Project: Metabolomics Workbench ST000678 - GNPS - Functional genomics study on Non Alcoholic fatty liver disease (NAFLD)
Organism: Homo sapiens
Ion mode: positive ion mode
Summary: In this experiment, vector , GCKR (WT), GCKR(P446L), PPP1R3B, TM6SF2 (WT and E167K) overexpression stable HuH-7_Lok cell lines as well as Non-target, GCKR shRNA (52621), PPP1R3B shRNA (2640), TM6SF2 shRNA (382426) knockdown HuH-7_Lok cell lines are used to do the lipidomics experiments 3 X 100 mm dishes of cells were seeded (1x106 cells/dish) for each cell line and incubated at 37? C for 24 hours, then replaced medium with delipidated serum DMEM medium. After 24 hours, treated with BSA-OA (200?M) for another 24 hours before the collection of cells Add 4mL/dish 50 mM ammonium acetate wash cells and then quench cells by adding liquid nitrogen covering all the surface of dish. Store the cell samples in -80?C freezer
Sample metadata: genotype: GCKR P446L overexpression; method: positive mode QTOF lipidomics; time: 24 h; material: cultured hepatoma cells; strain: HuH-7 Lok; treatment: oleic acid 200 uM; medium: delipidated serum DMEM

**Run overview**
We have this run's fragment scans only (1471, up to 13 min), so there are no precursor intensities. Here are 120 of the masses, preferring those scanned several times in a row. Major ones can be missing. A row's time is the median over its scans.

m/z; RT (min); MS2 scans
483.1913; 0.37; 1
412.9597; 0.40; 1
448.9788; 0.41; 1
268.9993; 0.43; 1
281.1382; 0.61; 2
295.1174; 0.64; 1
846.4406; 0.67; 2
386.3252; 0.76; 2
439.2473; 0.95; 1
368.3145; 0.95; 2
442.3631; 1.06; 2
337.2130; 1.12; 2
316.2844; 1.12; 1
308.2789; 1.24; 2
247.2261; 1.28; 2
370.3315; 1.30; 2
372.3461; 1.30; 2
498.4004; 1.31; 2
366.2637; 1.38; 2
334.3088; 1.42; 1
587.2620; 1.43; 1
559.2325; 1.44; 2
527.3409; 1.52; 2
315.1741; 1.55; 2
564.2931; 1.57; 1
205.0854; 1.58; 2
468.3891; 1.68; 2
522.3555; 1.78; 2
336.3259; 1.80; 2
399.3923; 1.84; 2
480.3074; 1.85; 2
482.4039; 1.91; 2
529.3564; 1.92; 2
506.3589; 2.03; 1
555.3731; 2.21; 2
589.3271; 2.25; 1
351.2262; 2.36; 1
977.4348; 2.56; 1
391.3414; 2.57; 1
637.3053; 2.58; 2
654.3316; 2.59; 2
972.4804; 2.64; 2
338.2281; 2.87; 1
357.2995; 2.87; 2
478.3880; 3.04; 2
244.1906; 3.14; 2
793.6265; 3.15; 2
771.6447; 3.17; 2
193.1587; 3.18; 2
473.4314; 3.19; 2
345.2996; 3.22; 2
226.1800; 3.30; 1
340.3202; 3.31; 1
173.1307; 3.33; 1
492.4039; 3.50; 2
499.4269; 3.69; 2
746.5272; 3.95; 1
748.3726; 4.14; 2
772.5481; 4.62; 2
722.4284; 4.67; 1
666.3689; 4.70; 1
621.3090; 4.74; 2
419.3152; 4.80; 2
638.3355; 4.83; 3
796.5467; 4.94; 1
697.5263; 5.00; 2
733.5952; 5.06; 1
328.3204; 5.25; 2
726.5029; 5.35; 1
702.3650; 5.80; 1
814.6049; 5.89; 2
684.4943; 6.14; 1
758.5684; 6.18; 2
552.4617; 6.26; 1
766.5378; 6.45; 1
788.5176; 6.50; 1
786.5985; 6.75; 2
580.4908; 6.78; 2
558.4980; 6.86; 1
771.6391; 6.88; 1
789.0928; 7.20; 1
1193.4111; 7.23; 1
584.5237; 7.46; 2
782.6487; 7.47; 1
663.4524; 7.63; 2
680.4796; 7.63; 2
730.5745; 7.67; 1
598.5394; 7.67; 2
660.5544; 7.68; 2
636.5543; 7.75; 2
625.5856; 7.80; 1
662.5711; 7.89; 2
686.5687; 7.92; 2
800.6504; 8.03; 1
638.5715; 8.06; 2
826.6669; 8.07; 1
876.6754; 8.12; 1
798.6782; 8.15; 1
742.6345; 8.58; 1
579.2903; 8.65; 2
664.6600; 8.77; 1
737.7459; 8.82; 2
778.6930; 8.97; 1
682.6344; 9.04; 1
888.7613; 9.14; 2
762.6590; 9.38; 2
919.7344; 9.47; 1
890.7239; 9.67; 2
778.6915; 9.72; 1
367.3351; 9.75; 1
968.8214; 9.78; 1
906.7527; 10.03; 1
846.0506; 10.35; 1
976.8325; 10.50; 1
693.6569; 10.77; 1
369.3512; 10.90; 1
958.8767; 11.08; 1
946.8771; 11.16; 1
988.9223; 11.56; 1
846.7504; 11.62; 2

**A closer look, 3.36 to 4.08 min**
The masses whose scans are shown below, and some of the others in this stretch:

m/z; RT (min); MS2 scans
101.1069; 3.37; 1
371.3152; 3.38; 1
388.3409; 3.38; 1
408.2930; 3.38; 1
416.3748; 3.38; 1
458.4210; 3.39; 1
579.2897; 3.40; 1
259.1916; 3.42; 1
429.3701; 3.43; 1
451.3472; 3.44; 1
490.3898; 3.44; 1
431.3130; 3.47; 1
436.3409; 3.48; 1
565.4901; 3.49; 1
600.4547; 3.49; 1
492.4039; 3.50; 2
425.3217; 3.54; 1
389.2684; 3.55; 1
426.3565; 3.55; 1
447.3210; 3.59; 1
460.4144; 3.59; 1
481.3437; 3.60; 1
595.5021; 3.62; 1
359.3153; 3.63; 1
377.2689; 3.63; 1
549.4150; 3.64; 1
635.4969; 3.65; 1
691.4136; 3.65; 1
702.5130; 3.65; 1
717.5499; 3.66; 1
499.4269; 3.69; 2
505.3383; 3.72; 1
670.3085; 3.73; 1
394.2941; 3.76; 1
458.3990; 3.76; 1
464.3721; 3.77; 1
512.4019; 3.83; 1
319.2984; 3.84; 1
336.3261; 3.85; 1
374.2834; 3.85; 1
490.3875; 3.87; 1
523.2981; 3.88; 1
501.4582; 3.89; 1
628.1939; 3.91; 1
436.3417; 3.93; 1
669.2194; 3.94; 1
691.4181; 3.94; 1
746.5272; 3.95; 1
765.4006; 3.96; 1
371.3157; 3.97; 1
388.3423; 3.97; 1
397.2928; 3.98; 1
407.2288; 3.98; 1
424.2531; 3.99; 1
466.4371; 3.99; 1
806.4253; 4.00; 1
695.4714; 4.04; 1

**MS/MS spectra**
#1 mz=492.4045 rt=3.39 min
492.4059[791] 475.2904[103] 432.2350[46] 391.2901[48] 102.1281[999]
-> Best ion formula, uncertain: C30H54NO4+. This scan alone may not settle the call.

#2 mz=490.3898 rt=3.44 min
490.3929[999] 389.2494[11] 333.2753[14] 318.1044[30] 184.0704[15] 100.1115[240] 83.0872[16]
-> Small ions: 100.1115 C6H14N+. Formula candidates: C30H52NO4+ 0.35.

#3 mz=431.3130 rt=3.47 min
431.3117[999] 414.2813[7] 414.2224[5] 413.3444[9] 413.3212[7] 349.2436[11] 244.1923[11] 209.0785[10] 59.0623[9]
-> Best ion formula, uncertain: C25H44NaO4+. Another ion of the same compound would help confirm this.

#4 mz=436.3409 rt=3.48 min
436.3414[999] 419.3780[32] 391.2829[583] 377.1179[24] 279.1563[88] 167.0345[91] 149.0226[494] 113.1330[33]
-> Likely formula C26H42O4 ([M+NH4]+, ion C26H46NO4+). Class: Benzene and substituted derivatives.
Peak assignments:
  113.1330: C8H17+
  149.0226: C8H5O3+
  167.0345: C8H7O4+
  391.2829: C24H39O4+ (loss of C2H7N)
  436.3414: C26H46NO4+ precursor

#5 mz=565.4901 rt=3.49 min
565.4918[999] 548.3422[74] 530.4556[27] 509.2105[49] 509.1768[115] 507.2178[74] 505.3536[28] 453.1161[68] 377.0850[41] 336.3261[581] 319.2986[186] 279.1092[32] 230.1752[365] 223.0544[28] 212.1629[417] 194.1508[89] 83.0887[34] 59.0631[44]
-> Formula candidates: C34H65N2O4+ 0.09.

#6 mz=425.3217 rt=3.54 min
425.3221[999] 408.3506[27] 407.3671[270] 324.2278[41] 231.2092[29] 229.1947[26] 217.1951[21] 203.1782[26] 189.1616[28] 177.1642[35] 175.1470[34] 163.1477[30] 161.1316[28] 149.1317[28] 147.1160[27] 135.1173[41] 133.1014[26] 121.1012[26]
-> Small ions: 163.1477 C12H19+, 161.1316 C12H17+, 149.1317 C11H17+, 147.1160 C11H15+, 135.1173 C10H15+, 133.1014 C10H13+, 121.1012 C9H13+.

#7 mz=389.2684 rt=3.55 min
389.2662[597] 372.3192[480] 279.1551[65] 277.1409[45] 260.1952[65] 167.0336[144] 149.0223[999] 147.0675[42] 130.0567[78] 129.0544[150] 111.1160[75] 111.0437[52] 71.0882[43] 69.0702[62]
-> Tentatively 2-O-(2-cyclohexylethyl) 1-O-octyl benzene-1,2-dicarboxylate, CCCCCCCCOC(=O)c1ccccc1C(=O)OCCC1CCCCC1 or a related isomer (C24H36O4, [M+H]+). Class: Benzene and substituted derivatives.
Candidates for C24H36O4 [M+H]+, with the chance of each:
  2-O-(2-cyclohexylethyl) 1-O-octyl benzene-1,2-dicarboxylate, CCCCCCCCOC(=O)c1ccccc1C(=O)OCCC1CCCCC1 (0.14)
  2-[(E)-hexadec-7-enoxy]carbonylbenzoic acid, CCCCCCCCC=CCCCCCCOC(=O)c1ccccc1C(=O)O (0.11)
  other (0.75)
Peak assignments:
  69.0702: C5H9+
  111.0437: C6H7O2+
  111.1160: C8H15+
  129.0544: C6H9O3+
  149.0223: C8H5O3+
  167.0336: C8H7O4+
  389.2662: C24H37O4+ precursor

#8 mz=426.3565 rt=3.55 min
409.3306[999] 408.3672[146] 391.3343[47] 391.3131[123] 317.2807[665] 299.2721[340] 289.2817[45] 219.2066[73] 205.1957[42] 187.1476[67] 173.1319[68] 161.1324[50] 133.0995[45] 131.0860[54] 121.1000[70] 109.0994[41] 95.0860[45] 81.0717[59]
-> Precursor loses NH3 to 409.3306. Small ions: 173.1319 C13H17+, 131.0860 C10H11+.

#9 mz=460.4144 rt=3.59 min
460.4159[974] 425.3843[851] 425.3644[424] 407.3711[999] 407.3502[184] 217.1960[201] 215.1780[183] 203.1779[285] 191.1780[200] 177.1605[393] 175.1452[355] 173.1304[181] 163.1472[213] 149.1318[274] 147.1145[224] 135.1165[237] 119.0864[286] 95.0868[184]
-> Best ion formula, uncertain: C30H54NO2+. This scan alone may not settle the call.

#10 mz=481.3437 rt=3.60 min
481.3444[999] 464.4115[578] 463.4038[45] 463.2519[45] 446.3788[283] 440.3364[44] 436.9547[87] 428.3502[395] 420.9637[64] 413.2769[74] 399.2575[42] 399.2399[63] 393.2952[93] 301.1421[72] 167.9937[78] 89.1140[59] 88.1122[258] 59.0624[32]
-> Best ion formula, uncertain: C30H50KO2+. Another ion of the same compound would help confirm this.

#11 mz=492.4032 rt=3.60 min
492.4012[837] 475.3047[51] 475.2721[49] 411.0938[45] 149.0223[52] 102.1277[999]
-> Small ions: 102.1277 C6H16N+. Formula candidates: C30H54NO4+ 0.27.

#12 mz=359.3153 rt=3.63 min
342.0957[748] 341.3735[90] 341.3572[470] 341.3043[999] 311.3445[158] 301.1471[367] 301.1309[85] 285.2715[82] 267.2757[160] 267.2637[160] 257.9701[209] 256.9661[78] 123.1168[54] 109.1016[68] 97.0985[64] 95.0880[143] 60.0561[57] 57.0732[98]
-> A weak lead: MG 18:0, C21H42O4, [M+H]+.

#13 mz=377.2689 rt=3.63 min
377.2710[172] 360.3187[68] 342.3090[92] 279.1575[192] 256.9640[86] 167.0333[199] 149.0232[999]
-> Likely formula C23H36O4 ([M+H]+, ion C23H37O4+). Class: Benzene and substituted derivatives.
Candidates for C23H36O4 [M+H]+, with the chance of each:
  2-O-heptan-2-yl 1-O-octyl benzene-1,2-dicarboxylate, CCCCCCCCOC(=O)c1ccccc1C(=O)OC(C)CCCCC (0.21)
  CCCCCCCCOC(=O)c1ccccc1C(=O)OC(C)CCC(C)C (0.10)
  CCCCCCCCOC(=O)c1ccccc1C(=O)OC(C(C)C)C(C)C (0.05)
  2-pentadecoxycarbonylbenzoic acid, CCCCCCCCCCCCCCCOC(=O)c1ccccc1C(=O)O (0.05)
  other (0.59)
Peak assignments:
  149.0232: C8H5O3+
  167.0333: C8H7O4+
  279.1575: C16H23O4+ (loss of C7H14)
  377.2710: C23H37O4+ precursor

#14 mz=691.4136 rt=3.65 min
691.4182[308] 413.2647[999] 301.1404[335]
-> Best ion formula, uncertain: C40H60NaO8+. This scan alone may not settle the call.
Peak assignments:
  301.1404: C16H22NaO4+
  413.2647: C24H38NaO4+
  691.4182: C40H60NaO8+ precursor

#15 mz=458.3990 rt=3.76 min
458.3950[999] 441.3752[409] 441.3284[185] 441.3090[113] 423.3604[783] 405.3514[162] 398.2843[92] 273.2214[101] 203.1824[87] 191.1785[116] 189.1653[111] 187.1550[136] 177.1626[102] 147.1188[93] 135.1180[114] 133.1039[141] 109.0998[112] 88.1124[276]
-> Precursor loses H2O + NH3 to 423.3604. Small ions: 88.1124 C5H14N+.

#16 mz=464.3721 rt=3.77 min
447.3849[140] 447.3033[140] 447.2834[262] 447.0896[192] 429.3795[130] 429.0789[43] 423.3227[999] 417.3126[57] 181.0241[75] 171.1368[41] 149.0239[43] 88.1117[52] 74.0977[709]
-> Best ion formula, uncertain: C28H50NO4+. This scan alone may not settle the call.

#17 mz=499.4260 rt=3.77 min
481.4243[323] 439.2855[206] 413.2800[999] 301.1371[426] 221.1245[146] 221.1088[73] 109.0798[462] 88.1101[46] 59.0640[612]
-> Best ion formula, uncertain: C32H55N2O2+. Another ion of the same compound would help confirm this.

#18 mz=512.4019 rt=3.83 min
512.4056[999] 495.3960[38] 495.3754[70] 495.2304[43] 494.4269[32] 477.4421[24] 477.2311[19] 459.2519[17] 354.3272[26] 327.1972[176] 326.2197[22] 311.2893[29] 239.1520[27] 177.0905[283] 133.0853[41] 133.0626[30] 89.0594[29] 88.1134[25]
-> Precursor loses NH3 to 495.3754. Small ions: 89.0594 C4H9O2+.

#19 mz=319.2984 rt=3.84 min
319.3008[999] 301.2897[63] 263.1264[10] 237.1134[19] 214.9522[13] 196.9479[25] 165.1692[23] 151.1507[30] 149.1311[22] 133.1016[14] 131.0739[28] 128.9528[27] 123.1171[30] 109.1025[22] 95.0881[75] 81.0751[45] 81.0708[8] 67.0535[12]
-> Best ion formula, uncertain: C22H39O+.

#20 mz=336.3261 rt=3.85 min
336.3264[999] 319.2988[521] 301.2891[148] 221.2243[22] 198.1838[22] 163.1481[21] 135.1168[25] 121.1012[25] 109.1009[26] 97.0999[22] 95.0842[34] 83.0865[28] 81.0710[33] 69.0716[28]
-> Ion formula C22H42NO+; adduct and structure open.
Peak assignments:
  109.1009: C8H13+
  121.1012: C9H13+
  135.1168: C10H15+
  163.1481: C12H19+
  198.1838: C12H24NO+
  301.2891: C22H37+ (loss of H2O + NH3)
  319.2988: C22H39O+ (loss of NH3)
  336.3264: C22H42NO+ precursor

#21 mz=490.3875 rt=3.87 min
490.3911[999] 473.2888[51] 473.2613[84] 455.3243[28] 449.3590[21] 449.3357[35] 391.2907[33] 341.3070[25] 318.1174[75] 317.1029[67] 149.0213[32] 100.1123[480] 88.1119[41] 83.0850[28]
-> Best ion formula, uncertain: C30H52NO4+. This scan alone may not settle the call.
Peak assignments:
  83.0850: C6H11+
  88.1119: C5H14N+
  100.1123: C6H14N+
  449.3590: C28H49O4+ (loss of C2H3N)
  490.3911: C30H52NO4+ precursor

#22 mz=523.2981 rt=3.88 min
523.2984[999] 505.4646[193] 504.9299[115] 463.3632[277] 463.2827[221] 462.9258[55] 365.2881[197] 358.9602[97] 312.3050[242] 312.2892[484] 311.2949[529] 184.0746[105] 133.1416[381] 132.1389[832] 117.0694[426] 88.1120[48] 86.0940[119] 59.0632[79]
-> Small ions: 132.1389 C7H18NO+, 117.0694 C9H9+, 88.1120 C5H14N+.

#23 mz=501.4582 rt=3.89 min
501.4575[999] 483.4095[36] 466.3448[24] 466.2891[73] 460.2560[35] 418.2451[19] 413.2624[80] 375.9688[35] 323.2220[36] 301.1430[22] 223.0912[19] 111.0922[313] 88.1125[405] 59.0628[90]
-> Small ions: 111.0922 C6H11N2+, 88.1125 C5H14N+.

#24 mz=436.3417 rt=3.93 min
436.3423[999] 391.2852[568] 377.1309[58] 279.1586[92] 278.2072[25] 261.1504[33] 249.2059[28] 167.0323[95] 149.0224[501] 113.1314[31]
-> Likely formula C26H42O4 ([M+NH4]+, ion C26H46NO4+). Class: Benzene and substituted derivatives.
Peak assignments:
  113.1314: C8H17+
  149.0224: C8H5O3+
  249.2059: C13H29O4+
  279.1586: C16H23O4+
  391.2852: C24H39O4+ (loss of C2H7N)
  436.3423: C26H46NO4+ precursor

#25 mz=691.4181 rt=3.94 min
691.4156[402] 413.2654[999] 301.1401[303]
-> Best ion formula, uncertain: C40H60NaO8+. This scan alone may not settle the call.
Peak assignments:
  301.1401: C16H22NaO4+
  691.4156: C40H60NaO8+ precursor

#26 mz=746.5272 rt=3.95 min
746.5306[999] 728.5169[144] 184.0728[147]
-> A weak lead: PC 32:2;O, C40H76NO9P, [M+H]+. This scan alone may not settle the call.
Peak assignments:
  184.0728: C5H15NO4P+
  728.5169: C40H75NO8P+ (loss of H2O)
  746.5306: C40H77NO9P+ precursor

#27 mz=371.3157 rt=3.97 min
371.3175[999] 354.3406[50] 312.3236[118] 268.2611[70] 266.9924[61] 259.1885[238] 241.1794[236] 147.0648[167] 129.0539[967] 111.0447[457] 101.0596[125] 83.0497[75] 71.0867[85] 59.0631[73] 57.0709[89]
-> Ion formula C22H43O4+; adduct and structure open. Class: Fatty Acyls.
Peak assignments:
  83.0497: C5H7O+
  101.0596: C5H9O2+
  111.0447: C6H7O2+
  129.0539: C6H9O3+
  147.0648: C6H11O4+
  241.1794: C14H25O3+
  259.1885: C14H27O4+
  371.3175: C22H43O4+ precursor

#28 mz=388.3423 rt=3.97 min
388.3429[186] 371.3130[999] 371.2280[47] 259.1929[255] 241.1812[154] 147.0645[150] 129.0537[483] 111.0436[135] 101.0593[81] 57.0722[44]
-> [M+NH4]+ of C22H42O4, probably Di(2-ethylhexyl) adipate, CCCCC(CC)COC(=O)CCCCC(=O)OCC(CC)CCCC. Class: Fatty Acyls.
Candidates for C22H42O4 [M+NH4]+, with the chance of each:
  Di(2-ethylhexyl) adipate, CCCCC(CC)COC(=O)CCCCC(=O)OCC(CC)CCCC (0.85)
  Dioctyl adipate, CCCCCCCCOC(=O)CCCCC(=O)OCCCCCCCC (0.07)
  other (0.08)
Peak assignments:
  101.0593: C5H9O2+
  111.0436: C6H7O2+
  129.0537: C6H9O3+
  147.0645: C6H11O4+
  371.3130: C22H43O4+ (loss of NH3)
  388.3429: C22H46NO4+ precursor

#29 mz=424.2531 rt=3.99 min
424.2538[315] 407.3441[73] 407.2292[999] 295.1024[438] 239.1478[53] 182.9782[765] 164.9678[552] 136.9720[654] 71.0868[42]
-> Likely formula C20H38O4S2 ([M+NH4]+, ion C20H42NO4S2+).
Candidates for C20H38O4S2 [M+NH4]+, with the chance of each:
  CCCCC(CC)COC(=O)CSSCC(=O)OCC(CC)CCCC (0.29)
  CC(C)CCCCCOC(=O)CSSCC(=O)OCCCCCC(C)C (0.14)
  octyl 2-[(2-octoxy-2-oxoethyl)disulfanyl]acetate, CCCCCCCCOC(=O)CSSCC(=O)OCCCCCCCC (0.07)
  CCCCC(C)CCOC(=O)CSSCC(=O)OCCC(C)CCCC (0.04)
  CC(C)CCC(C)COC(=O)CSSCC(=O)OCC(C)CCC(C)C (0.03)
  other (0.43)
Peak assignments:
  136.9720: C3H5O2S2+
  164.9678: C4H5O3S2+
  182.9782: C4H7O4S2+
  295.1024: C12H23O4S2+
  407.2292: C20H39O4S2+ (loss of NH3)
  424.2538: C20H42NO4S2+ precursor

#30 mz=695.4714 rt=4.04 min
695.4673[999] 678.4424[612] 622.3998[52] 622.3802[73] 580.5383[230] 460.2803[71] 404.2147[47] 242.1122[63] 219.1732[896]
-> Precursor loses NH3 to 678.4424. Formula candidates: C40H63N4O6+ 0.20.

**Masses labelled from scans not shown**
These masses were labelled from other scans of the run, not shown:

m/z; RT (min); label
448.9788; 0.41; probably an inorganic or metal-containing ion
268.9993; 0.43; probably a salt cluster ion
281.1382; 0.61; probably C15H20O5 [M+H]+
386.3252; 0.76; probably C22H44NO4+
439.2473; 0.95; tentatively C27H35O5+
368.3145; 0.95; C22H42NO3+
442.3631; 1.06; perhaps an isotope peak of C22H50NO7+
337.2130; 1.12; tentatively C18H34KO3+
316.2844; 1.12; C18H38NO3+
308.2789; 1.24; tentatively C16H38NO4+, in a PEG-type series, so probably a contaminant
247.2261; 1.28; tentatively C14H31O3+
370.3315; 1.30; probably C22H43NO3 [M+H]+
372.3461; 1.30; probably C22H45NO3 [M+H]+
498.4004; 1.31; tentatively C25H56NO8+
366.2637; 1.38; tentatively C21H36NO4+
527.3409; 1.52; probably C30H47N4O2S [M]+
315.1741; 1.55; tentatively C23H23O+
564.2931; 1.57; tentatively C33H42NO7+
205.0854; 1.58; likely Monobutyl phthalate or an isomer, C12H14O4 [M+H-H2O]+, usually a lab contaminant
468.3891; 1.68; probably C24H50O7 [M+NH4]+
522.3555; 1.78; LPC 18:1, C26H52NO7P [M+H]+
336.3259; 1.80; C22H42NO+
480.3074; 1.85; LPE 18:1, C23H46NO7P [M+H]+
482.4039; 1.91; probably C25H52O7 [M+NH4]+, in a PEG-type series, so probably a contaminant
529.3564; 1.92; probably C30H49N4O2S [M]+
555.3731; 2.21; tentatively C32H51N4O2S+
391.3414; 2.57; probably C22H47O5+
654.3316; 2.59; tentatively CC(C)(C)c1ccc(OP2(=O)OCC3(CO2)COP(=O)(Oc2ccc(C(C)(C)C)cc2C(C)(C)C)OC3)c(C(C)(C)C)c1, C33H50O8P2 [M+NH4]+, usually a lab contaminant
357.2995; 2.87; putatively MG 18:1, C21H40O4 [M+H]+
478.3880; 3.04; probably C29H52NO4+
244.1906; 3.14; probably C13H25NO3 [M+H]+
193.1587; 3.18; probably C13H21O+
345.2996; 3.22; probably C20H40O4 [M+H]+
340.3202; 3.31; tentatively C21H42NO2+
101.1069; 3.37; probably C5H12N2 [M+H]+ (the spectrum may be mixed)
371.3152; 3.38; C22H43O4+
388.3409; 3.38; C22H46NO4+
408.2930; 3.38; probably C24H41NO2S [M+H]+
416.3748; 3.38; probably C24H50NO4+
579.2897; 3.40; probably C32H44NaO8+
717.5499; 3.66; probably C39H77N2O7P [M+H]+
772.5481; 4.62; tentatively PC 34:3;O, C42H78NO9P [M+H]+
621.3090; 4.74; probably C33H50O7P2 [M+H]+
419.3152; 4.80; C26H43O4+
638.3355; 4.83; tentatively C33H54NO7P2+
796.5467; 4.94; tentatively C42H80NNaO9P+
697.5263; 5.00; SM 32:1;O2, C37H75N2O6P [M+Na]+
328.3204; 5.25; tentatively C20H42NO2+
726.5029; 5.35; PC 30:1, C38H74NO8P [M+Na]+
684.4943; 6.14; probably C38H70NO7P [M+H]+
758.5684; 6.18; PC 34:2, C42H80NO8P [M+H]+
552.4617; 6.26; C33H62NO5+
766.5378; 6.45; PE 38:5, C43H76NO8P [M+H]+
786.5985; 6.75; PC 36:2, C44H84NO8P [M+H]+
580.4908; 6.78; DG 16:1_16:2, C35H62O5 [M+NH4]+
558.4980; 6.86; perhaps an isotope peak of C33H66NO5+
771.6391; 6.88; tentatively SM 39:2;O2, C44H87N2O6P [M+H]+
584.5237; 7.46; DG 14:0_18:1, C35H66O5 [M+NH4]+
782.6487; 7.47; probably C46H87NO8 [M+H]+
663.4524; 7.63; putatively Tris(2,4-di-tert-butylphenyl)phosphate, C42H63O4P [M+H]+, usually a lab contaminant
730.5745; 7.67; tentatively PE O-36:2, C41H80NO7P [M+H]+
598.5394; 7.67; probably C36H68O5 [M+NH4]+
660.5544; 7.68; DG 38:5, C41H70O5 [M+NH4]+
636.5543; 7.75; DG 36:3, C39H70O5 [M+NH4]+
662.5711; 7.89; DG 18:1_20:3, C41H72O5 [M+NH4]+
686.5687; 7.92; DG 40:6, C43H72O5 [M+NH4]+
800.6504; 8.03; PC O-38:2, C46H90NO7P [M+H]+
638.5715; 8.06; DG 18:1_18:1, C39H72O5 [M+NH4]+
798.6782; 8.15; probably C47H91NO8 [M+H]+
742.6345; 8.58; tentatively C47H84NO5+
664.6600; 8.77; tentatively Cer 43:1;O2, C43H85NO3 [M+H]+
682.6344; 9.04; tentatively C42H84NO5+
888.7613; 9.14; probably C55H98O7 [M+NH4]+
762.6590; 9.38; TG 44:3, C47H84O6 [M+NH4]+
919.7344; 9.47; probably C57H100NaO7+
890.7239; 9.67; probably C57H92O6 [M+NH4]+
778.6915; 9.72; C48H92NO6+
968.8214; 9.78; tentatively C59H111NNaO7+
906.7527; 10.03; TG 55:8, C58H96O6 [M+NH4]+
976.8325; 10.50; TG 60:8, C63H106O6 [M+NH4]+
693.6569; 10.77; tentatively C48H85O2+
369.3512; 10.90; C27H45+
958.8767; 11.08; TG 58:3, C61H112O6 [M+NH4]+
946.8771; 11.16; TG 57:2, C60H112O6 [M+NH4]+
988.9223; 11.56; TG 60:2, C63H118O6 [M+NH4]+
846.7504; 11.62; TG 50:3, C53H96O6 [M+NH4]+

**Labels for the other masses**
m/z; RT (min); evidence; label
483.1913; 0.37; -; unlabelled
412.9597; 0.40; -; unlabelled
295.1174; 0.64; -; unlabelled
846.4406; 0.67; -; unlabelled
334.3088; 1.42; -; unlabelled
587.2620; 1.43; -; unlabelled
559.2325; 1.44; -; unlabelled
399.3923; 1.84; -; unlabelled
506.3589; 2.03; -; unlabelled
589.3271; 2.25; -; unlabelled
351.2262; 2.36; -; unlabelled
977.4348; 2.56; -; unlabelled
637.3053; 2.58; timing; probably [M+H]+ of the molecule that gives 654.3316 (C33H50O8P2), usually a lab contaminant
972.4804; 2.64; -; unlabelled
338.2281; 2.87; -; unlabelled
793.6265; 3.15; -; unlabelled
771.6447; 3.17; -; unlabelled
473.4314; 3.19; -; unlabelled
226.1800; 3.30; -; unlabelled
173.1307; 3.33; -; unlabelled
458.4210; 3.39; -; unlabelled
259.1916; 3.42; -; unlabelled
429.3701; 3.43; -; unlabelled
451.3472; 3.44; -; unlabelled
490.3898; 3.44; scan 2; unlabelled
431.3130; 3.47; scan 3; tentatively C25H44NaO4+
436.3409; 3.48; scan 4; probably C26H42O4 [M+NH4]+
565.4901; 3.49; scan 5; unlabelled
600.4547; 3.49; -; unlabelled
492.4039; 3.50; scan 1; tentatively C30H54NO4+
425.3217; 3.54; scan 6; unlabelled
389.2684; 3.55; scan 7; tentatively 2-O-(2-cyclohexylethyl) 1-O-octyl benzene-1,2-dicarboxylate or an isomer, C24H36O4 [M+H]+, usually a lab contaminant
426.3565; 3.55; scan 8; unlabelled
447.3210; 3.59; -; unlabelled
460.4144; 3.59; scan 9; tentatively C30H54NO2+
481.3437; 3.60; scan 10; tentatively C30H50KO2+
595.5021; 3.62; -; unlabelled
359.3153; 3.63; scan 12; tentatively MG 18:0, C21H42O4 [M+H]+
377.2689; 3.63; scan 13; probably C23H36O4 [M+H]+
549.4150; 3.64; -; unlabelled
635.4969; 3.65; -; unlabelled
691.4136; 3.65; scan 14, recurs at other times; tentatively C40H60NaO8+ (perhaps background, or a peak's tail)
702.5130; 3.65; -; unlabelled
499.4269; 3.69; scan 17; tentatively C32H55N2O2+
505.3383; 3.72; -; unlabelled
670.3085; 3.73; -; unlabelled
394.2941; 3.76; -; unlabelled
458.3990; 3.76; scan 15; unlabelled
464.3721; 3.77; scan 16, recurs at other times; tentatively C28H50NO4+ (perhaps background, or a peak's tail)
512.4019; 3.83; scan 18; unlabelled
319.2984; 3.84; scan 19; tentatively C22H39O+
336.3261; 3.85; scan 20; C22H42NO+
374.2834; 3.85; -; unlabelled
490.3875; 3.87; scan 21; tentatively C30H52NO4+
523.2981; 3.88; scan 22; unlabelled
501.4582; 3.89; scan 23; unlabelled
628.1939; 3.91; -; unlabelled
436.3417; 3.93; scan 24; probably C26H42O4 [M+NH4]+
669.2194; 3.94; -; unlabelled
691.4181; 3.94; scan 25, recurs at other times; tentatively C40H60NaO8+ (perhaps background, or a peak's tail)
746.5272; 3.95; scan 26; tentatively PC 32:2;O, C40H76NO9P [M+H]+
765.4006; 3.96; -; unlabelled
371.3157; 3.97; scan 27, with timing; probably [M+H]+ of the molecule that gives 388.3423 (likely Di(2-ethylhexyl) adipate), usually a lab contaminant
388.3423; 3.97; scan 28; likely Di(2-ethylhexyl) adipate, C22H42O4 [M+NH4]+, usually a lab contaminant
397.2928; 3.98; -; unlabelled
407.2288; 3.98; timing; probably [M+H]+ of the molecule that gives 424.2531 (C20H38O4S2)
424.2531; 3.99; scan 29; probably C20H38O4S2 [M+NH4]+
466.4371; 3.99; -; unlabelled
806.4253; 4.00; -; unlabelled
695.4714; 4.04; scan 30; unlabelled
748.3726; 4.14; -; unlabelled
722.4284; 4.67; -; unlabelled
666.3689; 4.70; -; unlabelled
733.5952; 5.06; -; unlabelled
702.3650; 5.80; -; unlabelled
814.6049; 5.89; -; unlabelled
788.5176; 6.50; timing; probably [M+Na]+ of the molecule that gives 766.5378 (PE 38:5)
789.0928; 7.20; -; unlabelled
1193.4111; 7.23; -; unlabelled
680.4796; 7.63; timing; probably [M+NH4]+ of the molecule that gives 663.4524 (putatively Tris(2,4-di-tert-butylphenyl)phosphate), usually a lab contaminant
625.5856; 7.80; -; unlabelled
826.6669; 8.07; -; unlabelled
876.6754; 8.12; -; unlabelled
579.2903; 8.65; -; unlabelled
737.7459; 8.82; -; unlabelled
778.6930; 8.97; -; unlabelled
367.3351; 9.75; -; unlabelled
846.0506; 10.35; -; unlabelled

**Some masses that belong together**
- At 2.59 min, 2 masses probably come from one molecule, tentatively CC(C)(C)c1ccc(OP2(=O)OCC3(CO2)COP(=O)(Oc2ccc(C(C)(C)C)cc2C(C)(C)C)OC3)c(C(C)(C)C)c1 (C33H50O8P2), usually a lab contaminant: 654.3316 [M+NH4]+ and 637.3053 [M+H]+.
- At 3.97 min, 2 masses probably come from one molecule, likely Di(2-ethylhexyl) adipate (C22H42O4), usually a lab contaminant: 388.3423 [M+NH4]+ and 371.3157 [M+H]+.
- At 3.99 min, 2 masses probably come from one molecule, C20H38O4S2: 424.2531 [M+NH4]+ and 407.2288 [M+H]+.
- At 6.45 min, 2 masses probably come from one molecule, PE 38:5 (C43H76NO8P): 766.5378 [M+H]+ and 788.5176 [M+Na]+.
- At 7.63 min, 2 masses probably come from one molecule, putatively Tris(2,4-di-tert-butylphenyl)phosphate (C42H63O4P), usually a lab contaminant: 663.4524 [M+H]+ and 680.4796 [M+NH4]+.